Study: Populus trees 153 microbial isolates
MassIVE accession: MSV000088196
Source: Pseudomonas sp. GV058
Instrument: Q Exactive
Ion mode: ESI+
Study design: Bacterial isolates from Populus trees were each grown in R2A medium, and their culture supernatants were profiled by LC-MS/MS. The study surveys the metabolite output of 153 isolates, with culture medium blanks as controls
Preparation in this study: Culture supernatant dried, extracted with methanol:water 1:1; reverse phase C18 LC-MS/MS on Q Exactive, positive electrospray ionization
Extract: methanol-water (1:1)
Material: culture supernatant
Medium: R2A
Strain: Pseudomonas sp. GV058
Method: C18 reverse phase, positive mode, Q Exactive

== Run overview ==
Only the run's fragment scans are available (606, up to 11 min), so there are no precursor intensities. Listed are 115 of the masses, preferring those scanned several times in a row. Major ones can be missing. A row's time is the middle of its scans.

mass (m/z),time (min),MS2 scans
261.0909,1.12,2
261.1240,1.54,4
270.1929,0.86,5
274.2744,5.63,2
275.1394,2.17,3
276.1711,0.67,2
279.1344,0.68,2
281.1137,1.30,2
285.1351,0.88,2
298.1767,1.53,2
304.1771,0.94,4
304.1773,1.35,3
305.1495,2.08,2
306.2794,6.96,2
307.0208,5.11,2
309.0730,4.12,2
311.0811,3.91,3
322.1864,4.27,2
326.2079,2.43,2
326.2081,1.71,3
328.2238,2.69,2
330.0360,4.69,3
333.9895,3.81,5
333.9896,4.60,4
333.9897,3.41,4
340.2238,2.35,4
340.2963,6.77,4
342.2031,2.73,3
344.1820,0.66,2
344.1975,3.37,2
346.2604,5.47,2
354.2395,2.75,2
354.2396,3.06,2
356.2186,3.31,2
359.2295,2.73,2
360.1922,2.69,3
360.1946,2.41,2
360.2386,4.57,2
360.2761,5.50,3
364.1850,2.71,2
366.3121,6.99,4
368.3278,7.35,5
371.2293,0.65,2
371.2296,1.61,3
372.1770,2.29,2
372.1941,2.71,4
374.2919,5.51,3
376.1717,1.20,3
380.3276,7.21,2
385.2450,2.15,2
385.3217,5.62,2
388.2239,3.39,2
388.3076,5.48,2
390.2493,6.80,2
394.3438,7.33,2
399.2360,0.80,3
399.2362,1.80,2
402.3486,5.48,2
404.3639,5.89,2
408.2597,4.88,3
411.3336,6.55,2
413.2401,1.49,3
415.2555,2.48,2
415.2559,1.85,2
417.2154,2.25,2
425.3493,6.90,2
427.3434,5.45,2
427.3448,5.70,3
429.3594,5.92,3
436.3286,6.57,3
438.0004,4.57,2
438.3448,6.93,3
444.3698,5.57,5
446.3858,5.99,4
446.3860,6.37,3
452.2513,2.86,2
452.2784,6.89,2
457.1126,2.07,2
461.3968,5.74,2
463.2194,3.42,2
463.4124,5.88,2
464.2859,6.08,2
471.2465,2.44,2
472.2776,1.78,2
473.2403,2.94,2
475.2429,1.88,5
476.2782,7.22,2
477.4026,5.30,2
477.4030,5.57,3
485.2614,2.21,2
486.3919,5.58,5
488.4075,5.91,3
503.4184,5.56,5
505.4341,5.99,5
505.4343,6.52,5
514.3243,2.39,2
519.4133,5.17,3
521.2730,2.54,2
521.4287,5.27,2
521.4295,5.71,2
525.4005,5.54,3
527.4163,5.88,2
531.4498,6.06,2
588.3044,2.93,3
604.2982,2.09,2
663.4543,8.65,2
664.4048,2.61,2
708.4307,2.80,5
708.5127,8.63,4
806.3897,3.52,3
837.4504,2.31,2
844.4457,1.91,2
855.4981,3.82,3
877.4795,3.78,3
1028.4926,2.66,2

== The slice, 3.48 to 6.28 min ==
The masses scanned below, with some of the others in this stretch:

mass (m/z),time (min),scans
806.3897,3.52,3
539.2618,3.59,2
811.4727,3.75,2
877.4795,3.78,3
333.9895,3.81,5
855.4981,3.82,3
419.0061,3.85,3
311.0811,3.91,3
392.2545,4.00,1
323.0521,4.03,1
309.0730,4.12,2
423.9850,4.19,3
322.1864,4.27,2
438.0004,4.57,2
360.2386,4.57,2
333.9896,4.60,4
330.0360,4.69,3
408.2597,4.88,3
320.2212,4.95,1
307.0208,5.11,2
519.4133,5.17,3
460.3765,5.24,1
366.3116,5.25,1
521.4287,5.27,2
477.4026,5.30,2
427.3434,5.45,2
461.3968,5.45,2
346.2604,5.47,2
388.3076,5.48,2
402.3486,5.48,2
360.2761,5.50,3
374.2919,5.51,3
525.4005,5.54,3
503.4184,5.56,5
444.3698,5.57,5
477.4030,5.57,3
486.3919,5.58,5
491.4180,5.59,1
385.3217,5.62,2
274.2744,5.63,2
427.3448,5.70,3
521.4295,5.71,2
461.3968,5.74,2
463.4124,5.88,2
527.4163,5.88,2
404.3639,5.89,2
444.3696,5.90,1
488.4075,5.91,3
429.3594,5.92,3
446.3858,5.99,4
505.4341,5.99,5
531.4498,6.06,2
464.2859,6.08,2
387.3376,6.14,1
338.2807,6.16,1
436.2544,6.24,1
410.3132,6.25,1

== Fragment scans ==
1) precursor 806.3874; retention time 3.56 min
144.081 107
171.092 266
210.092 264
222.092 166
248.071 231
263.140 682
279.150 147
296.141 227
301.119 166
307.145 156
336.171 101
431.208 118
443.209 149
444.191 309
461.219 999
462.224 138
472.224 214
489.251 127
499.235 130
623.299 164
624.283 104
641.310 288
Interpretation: Small ions: 171.092 C11H11N2+, 144.081 C10H10N+.

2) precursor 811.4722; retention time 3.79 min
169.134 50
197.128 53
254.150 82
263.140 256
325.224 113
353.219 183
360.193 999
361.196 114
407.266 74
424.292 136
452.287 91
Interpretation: Ion formula probably C41H63N8O9+.
Annotated peaks: 169.134: C9H17N2O+; 197.128: C10H17N2O2+; 254.150: C12H20N3O3+; 263.140: C14H19N2O3+; 325.224: C16H29N4O3+

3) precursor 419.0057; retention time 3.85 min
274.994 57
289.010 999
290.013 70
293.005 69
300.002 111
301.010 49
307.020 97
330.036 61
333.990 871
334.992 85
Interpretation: Likely iron adduct ion: FeC17H15O9+.

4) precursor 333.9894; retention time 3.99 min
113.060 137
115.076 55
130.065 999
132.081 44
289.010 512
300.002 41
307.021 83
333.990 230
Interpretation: Small ions: 130.065 C9H8N+, 115.076 C6H11O2+, 113.060 C6H9O2+. Commonly read as 130.065 (indole methylene), though other structures fit. Formula candidates: C15H13BrNOS+, score 0.29.

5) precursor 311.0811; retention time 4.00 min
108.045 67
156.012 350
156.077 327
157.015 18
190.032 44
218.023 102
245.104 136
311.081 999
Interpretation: [M+H]+, C12H14N4O4S, COc1cc(NS(=O)(=O)c2ccc(N)cc2)nc(OC)n1, Sulfadimethoxine [level 2]. (Benzenoids > Benzene and substituted derivatives).
Annotated peaks: 108.045: C6H6NO+; 156.012: C6H6NO2S+ (piece *S(=O)(=O)c1ccc(N)cc1); 156.077: C6H10N3O2+ (piece *Nc1cc(OC)nc(OC)n1); 218.023: C6H8N3O4S+ (piece *S(=O)(=O)Nc1cc(OC)nc(OC)n1); 245.104: C12H13N4O2+ loss of H2O2S; 311.081: precursor

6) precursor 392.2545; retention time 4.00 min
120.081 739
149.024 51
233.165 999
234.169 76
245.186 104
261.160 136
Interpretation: [M+H]+ of C21H33N3O4; a weak lead is Phe-Leu-Leu, CC(C)CC(NC(=O)C(CC(C)C)NC(=O)C(N)Cc1ccccc1)C(=O)O or something close to it. Likely class: Polypeptides.
Annotated peaks: 120.081: C8H10N+; 149.024: C8H5O3+; 233.165: C14H21N2O+ loss of C7H13NO3; 245.186: C12H25N2O3+ loss of C9H9NO; 261.160: C15H21N2O2+ loss of C6H13NO2
Ranked candidates for C21H33N3O4 [M+H]+: Phe-Leu-Leu, CC(C)CC(NC(=O)C(CC(C)C)NC(=O)C(N)Cc1ccccc1)C(=O)O: 0.34; Phe-Leu-Ile, CCC(C)C(NC(=O)C(CC(C)C)NC(=O)C(N)Cc1ccccc1)C(=O)O: 0.14; Phe-Ile-Leu, CCC(C)C(NC(=O)C(N)Cc1ccccc1)C(=O)NC(CC(C)C)C(=O)O: 0.08; Phe-Ile-Ile, CCC(C)C(NC(=O)C(NC(=O)C(N)Cc1ccccc1)C(C)CC)C(=O)O: 0.05; not listed: 0.39

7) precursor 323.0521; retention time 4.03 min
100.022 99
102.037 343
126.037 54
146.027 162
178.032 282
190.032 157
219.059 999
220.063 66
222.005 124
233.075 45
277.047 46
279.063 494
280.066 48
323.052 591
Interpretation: [M+H]+ of C14H14N2O3S2, probably CN1C(C(=O)O)CSC1c1csc(-c2ccccc2O)n1.
Annotated peaks: 100.022: C4H6NS+; 102.037: C4H8NS+; 126.037: C6H8NS+ loss of C8H7NO3S; 146.027: C5H8NO2S+ (piece *C1SCC(C(=O)O)N1C); 178.032: C9H8NOS+ (piece *c1csc(-c2ccccc2O)n1); 190.032: C10H8NOS+ loss of C4H7NO2S; 219.059: C11H11N2OS+ loss of C3H4O2S; 222.005: C10H8NOS2+ loss of C4H7NO2; 233.075: C12H13N2OS+ loss of C2H2O2S; 277.047: C13H13N2OS2+ loss of CH2O2; 279.063: C13H15N2OS2+ loss of CO2; 323.052: precursor
Ranked candidates for C14H14N2O3S2 [M+H]+: CN1C(C(=O)O)CSC1c1csc(-c2ccccc2O)n1: 0.72; not listed: 0.28

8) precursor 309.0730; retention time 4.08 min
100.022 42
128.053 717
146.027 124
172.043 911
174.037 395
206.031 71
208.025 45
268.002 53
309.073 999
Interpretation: Tentatively CN1C(C(=O)O)CSC1C1CSC(c2ccccc2)=N1 (C14H16N2O2S2, [M+H]+). Likely class: Carboxylic acids and derivatives.
Annotated peaks: 100.022: C4H6NS+; 128.053: C6H10NS+ loss of C8H7NO2S; 146.027: C5H8NO2S+ loss of C9H9NS; 172.043: C7H10NO2S+ loss of C7H7NS; 174.037: C10H8NS+ loss of C4H9NO2S; 206.031: C7H12NO2S2+ loss of C7H5N; 208.025: C10H10NS2+ loss of C4H7NO2; 309.073: precursor
Ranked candidates for C14H16N2O2S2 [M+H]+: CN1C(C(=O)O)CSC1C1CSC(c2ccccc2)=N1: 0.59; not listed: 0.41

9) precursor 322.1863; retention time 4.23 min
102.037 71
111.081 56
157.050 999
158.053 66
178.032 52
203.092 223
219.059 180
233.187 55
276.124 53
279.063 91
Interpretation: C14H28NO7+; most likely C14H24O7 as [M+NH4]+. No structure assigned. This scan alone may not settle the call.
Annotated peaks: 111.081: C7H11O+; 157.050: C7H9O4+; 203.092: C9H15O5+ loss of C5H13NO2

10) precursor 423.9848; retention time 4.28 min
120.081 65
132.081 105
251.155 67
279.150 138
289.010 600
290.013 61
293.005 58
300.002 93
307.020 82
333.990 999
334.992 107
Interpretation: Small ions: 132.081 C9H10N+, 120.081 C8H10N+. Formula candidates: C17H15BrNO5S+, score 0.41.

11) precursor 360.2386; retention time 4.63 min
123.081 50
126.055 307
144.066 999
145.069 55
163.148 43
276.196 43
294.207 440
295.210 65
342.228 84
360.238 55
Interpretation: Ion formula C18H34NO6+; adduct and structure open.
Annotated peaks: 123.081: C8H11O+; 126.055: C6H8NO2+; 144.066: C6H10NO3+; 163.148: C12H19+ loss of C6H15NO6; 276.196: C17H26NO2+; 294.207: C17H28NO3+; 342.228: C18H32NO5+ loss of H2O; 360.238: precursor

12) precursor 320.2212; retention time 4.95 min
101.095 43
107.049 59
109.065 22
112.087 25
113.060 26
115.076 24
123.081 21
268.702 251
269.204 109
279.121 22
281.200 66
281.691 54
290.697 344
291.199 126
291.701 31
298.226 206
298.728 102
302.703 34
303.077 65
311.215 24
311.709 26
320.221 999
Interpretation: Small ions: 123.081 C8H11O+, 115.076 C6H11O2+, 113.060 C6H9O2+, 112.087 C5H10N3+, 109.065 C7H9O+, 107.049 C7H7O+.

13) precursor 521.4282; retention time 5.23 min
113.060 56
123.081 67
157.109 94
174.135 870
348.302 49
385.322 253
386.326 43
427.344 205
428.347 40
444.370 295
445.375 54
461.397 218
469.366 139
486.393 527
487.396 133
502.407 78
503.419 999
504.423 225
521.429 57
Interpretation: Neutral losses: H2O to 503.419, H2O + NH3 to 486.393. Small ions: 174.135 C6H16N5O+, 157.109 C6H13N4O+, 123.081 C8H11O+, 113.060 C6H9O2+. Formula candidates: C27H53N8O2+, score 0.41.

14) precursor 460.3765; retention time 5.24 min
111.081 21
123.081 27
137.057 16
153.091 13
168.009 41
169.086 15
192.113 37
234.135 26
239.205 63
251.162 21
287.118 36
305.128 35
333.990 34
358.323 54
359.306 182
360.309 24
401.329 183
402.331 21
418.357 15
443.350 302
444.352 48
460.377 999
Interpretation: Neutral losses: NH3 to 443.350. Small ions: 123.081 C8H11O+, 111.081 C7H11O+.

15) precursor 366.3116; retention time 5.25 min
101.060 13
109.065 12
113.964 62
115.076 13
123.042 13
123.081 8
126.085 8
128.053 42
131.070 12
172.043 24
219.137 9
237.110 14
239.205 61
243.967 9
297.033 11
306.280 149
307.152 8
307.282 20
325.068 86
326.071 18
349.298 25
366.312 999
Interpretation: Small ions: 131.070 C6H11O3+, 123.081 C8H11O+, 115.076 C6H11O2+, 109.065 C7H9O+, 101.060 C5H9O2+.

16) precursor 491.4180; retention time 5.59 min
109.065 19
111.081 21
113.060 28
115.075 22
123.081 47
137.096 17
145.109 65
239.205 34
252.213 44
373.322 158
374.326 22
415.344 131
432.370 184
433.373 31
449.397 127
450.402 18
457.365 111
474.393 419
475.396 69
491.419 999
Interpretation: Neutral losses: NH3 to 474.393. Small ions: 145.109 C5H13N4O+, 123.081 C8H11O+, 115.075 C6H11O2+, 113.060 C6H9O2+.

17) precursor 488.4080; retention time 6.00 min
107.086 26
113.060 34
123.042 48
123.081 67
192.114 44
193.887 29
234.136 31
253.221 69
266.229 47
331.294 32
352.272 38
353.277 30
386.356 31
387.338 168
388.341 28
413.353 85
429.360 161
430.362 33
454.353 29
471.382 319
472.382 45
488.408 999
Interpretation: Neutral losses: NH3 to 471.382. Small ions: 123.081 C8H11O+, 113.060 C6H9O2+, 107.086 C8H11+.

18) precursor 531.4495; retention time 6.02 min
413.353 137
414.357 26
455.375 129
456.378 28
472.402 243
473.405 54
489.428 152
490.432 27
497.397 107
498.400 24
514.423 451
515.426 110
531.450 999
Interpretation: Neutral losses: NH3 to 514.423. Formula candidates: C28H59N4O5+, score 0.12; C31H60N2NaO3+, score 0.10.

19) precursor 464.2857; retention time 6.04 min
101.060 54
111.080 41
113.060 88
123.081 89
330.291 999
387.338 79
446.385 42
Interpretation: Ion formula C22H42NO9+; adduct and structure open. This scan alone may not settle the call. Some main peaks are unassigned, so the spectrum may be mixed.

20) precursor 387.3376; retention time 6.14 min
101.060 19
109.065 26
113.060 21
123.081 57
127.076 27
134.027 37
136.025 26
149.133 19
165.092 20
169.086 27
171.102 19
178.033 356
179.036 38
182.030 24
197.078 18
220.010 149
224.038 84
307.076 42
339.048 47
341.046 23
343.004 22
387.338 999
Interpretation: Small ions: 171.102 C9H15O3+, 169.086 C9H13O3+, 165.092 C10H13O2+, 149.133 C11H17+, 127.076 C7H11O2+, 123.081 C8H11O+, 113.060 C6H9O2+, 109.065 C7H9O+, 101.060 C5H9O2+.

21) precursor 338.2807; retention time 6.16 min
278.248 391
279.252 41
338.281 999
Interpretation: C19H36N3O2+; most likely C19H35N3O2 as [M+H]+. No structure assigned.
Annotated peaks: 278.248: C18H32NO+ loss of CH4N2O; 338.281: precursor
Ranked candidates for C19H35N3O2 [M+H]+: CCCCCCCCCCCCC(=CC(=O)O)C1CCNC(N)=N1: 0.12; 18-(diaminomethylideneamino)octadeca-9,12-dienoic acid, NC(N)=NCCCCCC=CCC=CCCCCCCCC(=O)O: 0.04; not listed: 0.84

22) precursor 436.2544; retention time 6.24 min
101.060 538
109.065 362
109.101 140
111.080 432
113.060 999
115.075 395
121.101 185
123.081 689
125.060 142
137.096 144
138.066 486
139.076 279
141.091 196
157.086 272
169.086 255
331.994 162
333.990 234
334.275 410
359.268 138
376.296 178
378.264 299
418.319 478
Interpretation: Ion formula probably C20H38NO9+.
Annotated peaks: 101.060: C5H9O2+; 109.065: C7H9O+; 109.101: C8H13+; 111.080: C7H11O+; 113.060: C6H9O2+; 115.075: C6H11O2+; 121.101: C9H13+; 123.081: C8H11O+; 125.060: C7H9O2+; 137.096: C9H13O+; 139.076: C8H11O2+; 141.091: C8H13O2+; 157.086: C8H13O3+; 169.086: C9H13O3+

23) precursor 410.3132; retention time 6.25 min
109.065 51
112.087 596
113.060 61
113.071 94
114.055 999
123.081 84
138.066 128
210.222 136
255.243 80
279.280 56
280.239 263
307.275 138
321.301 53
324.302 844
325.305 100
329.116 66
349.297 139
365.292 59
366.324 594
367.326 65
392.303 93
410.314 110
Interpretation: Neutral losses: CO2 to 366.324. Formula candidates: C21H40N5O3+, score 0.85. If right, neutral C21H39N5O3, [M+H]+. If C21H40N5O3+: assigned ions: 392.303 C21H38N5O2+, 366.324 C20H40N5O+, 365.292 C20H37N4O2+, 349.297 C20H37N4O+, 324.302 C19H38N3O+, 321.301 C19H37N4+, 307.275 C19H35N2O+, 280.239 C16H30N3O+, 279.280 C18H35N2+, 255.243 C15H31N2O+, 210.222 C14H28N+, 138.066 C6H8N3O+, 123.081 C8H11O+, 114.055 C5H8NO2+, 113.071 C5H9N2O+, 113.060 C6H9O2+, 112.087 C5H10N3+, 109.065 C7H9O+.

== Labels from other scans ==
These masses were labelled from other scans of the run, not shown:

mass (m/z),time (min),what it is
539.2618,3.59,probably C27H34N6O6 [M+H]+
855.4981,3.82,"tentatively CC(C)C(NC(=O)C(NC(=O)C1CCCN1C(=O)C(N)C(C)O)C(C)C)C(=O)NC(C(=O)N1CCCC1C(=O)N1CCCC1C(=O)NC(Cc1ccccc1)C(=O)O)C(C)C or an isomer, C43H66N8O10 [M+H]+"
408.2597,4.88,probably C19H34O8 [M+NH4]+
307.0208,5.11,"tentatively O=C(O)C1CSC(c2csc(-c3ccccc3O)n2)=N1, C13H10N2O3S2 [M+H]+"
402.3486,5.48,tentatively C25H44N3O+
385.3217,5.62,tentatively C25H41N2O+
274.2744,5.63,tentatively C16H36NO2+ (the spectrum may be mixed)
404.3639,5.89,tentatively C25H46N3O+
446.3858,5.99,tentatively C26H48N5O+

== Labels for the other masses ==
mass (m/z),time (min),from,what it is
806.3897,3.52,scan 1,unknown
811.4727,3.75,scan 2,tentatively C41H63N8O9+
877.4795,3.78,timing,probably [M+Na]+ of the molecule that gives 855.4981 (C43H66N8O10)
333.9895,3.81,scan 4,unknown
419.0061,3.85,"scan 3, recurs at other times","probably an iron adduct ion (perhaps background, or a peak's tail)"
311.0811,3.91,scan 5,"putatively Sulfadimethoxine, C12H14N4O4S [M+H]+, often an added standard"
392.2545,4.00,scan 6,"tentatively Phe-Leu-Leu or an isomer, C21H33N3O4 [M+H]+"
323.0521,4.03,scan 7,"likely CN1C(C(=O)O)CSC1c1csc(-c2ccccc2O)n1, C14H14N2O3S2 [M+H]+"
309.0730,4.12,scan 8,"tentatively CN1C(C(=O)O)CSC1C1CSC(c2ccccc2)=N1, C14H16N2O2S2 [M+H]+"
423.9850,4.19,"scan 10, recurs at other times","unknown (perhaps background, or a peak's tail)"
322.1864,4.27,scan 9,probably C14H24O7 [M+NH4]+
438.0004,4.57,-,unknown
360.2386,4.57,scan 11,C18H34NO6+
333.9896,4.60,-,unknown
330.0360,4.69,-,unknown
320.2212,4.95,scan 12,unknown
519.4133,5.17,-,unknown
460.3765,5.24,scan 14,unknown
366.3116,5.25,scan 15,unknown
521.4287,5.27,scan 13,unknown
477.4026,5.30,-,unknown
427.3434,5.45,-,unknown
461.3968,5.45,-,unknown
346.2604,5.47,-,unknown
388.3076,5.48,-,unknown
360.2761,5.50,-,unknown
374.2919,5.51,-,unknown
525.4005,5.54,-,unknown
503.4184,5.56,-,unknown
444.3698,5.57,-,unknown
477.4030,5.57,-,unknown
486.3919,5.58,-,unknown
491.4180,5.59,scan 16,unknown
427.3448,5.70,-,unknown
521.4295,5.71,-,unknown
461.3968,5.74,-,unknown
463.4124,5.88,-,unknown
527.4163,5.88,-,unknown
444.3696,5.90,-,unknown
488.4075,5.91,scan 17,unknown
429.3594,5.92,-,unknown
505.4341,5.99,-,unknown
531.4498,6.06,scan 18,unknown
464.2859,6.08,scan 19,probably C22H42NO9+ (the spectrum may be mixed)
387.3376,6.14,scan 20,unknown
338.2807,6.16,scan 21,probably C19H35N3O2 [M+H]+
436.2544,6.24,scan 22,tentatively C20H38NO9+
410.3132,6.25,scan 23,unknown

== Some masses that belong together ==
- At 3.82 min, 2 masses probably come from one molecule, tentatively CC(C)C(NC(=O)C(NC(=O)C1CCCN1C(=O)C(N)C(C)O)C(C)C)C(=O)NC(C(=O)N1CCCC1C(=O)N1CCCC1C(=O)NC(Cc1ccccc1)C(=O)O)C(C)C or an isomer (C43H66N8O10): 855.4981 [M+H]+ and 877.4795 [M+Na]+.